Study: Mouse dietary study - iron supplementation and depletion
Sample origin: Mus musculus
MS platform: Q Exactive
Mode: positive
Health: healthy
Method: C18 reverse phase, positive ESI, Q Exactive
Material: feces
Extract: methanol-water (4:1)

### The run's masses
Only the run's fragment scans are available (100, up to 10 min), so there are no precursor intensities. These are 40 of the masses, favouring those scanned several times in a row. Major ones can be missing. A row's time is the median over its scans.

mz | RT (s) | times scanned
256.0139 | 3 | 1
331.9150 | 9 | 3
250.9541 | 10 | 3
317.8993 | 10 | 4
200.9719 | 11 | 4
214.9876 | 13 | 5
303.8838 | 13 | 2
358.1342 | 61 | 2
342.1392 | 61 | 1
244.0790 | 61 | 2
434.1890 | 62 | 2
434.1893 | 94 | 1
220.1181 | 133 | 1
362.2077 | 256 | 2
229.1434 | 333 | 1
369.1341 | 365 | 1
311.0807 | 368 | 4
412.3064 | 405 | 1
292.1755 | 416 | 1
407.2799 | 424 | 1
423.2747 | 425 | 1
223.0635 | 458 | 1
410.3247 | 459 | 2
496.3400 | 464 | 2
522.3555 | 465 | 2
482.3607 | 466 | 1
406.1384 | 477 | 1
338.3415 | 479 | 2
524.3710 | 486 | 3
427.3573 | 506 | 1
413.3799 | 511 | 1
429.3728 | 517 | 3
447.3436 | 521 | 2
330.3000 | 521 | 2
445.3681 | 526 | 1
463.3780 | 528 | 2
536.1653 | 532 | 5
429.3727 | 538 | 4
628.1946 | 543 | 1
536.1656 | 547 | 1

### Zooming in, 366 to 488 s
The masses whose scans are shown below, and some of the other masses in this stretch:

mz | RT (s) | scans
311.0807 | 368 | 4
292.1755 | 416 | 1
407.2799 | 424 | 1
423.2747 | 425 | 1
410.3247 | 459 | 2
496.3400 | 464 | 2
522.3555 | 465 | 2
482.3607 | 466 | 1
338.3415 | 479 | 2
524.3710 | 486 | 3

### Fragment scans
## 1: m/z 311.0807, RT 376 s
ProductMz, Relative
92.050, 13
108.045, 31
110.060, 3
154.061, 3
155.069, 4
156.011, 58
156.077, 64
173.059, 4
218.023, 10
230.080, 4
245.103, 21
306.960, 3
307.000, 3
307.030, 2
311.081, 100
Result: [M+H]+ of Sulfadimethoxine (C12H14N4O4S); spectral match. COc1cc(NS(=O)(=O)c2ccc(N)cc2)nc(OC)n1 No standard was run, so an isomer is possible. Compound class: Benzenoids > Benzene and substituted derivatives.
Peak formulas, by exact mass:
- m/z 92.050 C6H6N+
- m/z 108.045 C6H6NO+
- m/z 110.060 C6H8NO+
- m/z 154.061 C6H8N3O2+
- m/z 156.011 C6H6NO2S+
- m/z 156.077 C6H10N3O2+
- m/z 218.023 C6H8N3O4S+
- m/z 245.103 C12H13N4O2+
- m/z 311.081 C12H15N4O4S+ precursor

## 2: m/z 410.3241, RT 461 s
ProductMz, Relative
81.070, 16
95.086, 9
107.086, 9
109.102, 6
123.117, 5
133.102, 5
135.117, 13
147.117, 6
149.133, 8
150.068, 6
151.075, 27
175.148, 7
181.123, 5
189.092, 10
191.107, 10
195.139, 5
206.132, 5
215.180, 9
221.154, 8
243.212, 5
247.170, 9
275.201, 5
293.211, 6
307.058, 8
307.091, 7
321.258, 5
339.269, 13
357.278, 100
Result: C24H40O4, [M+NH4]+: Deoxycholic acid or an isomer (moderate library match). CC(CCC(=O)O)C1CCC2C3CCC4CC(O)CCC4(C)C3CC(O)C12C Could also be ChenoDeoxyCholic acid (CC(CCC(=O)O)C1CCC2C3C(O)CC4CC(O)CCC4(C)C3CCC12C). (Steroids and steroid derivatives).
Peak formulas, by exact mass:
- m/z 81.070 C6H9+
- m/z 95.086 C7H11+
- m/z 107.086 C8H11+
- m/z 109.102 C8H13+
- m/z 133.102 C10H13+
- m/z 135.117 C10H15+
- m/z 147.117 C11H15+
- m/z 149.133 C11H17+
- m/z 175.148 C13H19+
- m/z 181.123 C11H17O2+
- m/z 195.139 C12H19O2+
- m/z 215.180 C16H23+
- m/z 221.154 C14H21O2+
- m/z 321.258 C24H33+
- m/z 339.269 C24H35O+
- m/z 357.278 C24H37O2+

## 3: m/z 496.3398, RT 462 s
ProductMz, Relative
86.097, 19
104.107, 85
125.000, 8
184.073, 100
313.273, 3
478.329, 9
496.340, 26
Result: lysophosphatidylcholine; LPC 16:0; C24H50NO7P; [M+H]+.
Peak formulas, by exact mass:
- m/z 86.097 C5H12N+
- m/z 104.107 C5H14NO+
- m/z 125.000 C2H6O4P+
- m/z 184.073 C5H15NO4P+
- m/z 478.329 C24H49NO6P+
- m/z 496.340 C24H51NO7P+ precursor

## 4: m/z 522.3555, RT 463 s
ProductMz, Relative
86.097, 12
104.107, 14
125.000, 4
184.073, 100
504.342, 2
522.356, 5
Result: [M+H]+ of LPC 18:1, C26H52NO7P (rule-based lipid annotation).
Peak formulas, by exact mass:
- m/z 86.097 C5H12N+
- m/z 104.107 C5H14NO+
- m/z 125.000 C2H6O4P+
- m/z 184.073 C5H15NO4P+
- m/z 522.356 C26H53NO7P+ precursor

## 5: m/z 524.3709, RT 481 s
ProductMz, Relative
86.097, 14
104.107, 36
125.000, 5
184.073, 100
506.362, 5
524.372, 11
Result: Lipid: LPC 18:0 (C26H54NO7P, [M+H]+). The spectrum gives chain length, not branching or attachment site.
Peak formulas, by exact mass:
- m/z 86.097 C5H12N+
- m/z 104.107 C5H14NO+
- m/z 125.000 C2H6O4P+
- m/z 184.073 C5H15NO4P+
- m/z 506.362 C26H53NO6P+
- m/z 524.372 C26H55NO7P+ precursor

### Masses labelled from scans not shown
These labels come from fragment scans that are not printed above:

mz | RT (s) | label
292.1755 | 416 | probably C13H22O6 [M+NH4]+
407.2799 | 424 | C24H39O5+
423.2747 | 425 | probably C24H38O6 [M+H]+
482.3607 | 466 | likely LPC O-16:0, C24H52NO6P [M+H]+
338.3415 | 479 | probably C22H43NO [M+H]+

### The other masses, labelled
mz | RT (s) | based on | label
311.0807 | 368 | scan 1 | putatively Sulfadimethoxine, C12H14N4O4S [M+H]+, often an added standard
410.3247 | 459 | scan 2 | tentatively Deoxycholic acid or an isomer, C24H40O4 [M+NH4]+
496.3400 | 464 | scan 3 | LPC 16:0, C24H50NO7P [M+H]+
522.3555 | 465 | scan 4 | LPC 18:1, C26H52NO7P [M+H]+
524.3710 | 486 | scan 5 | LPC 18:0, C26H54NO7P [M+H]+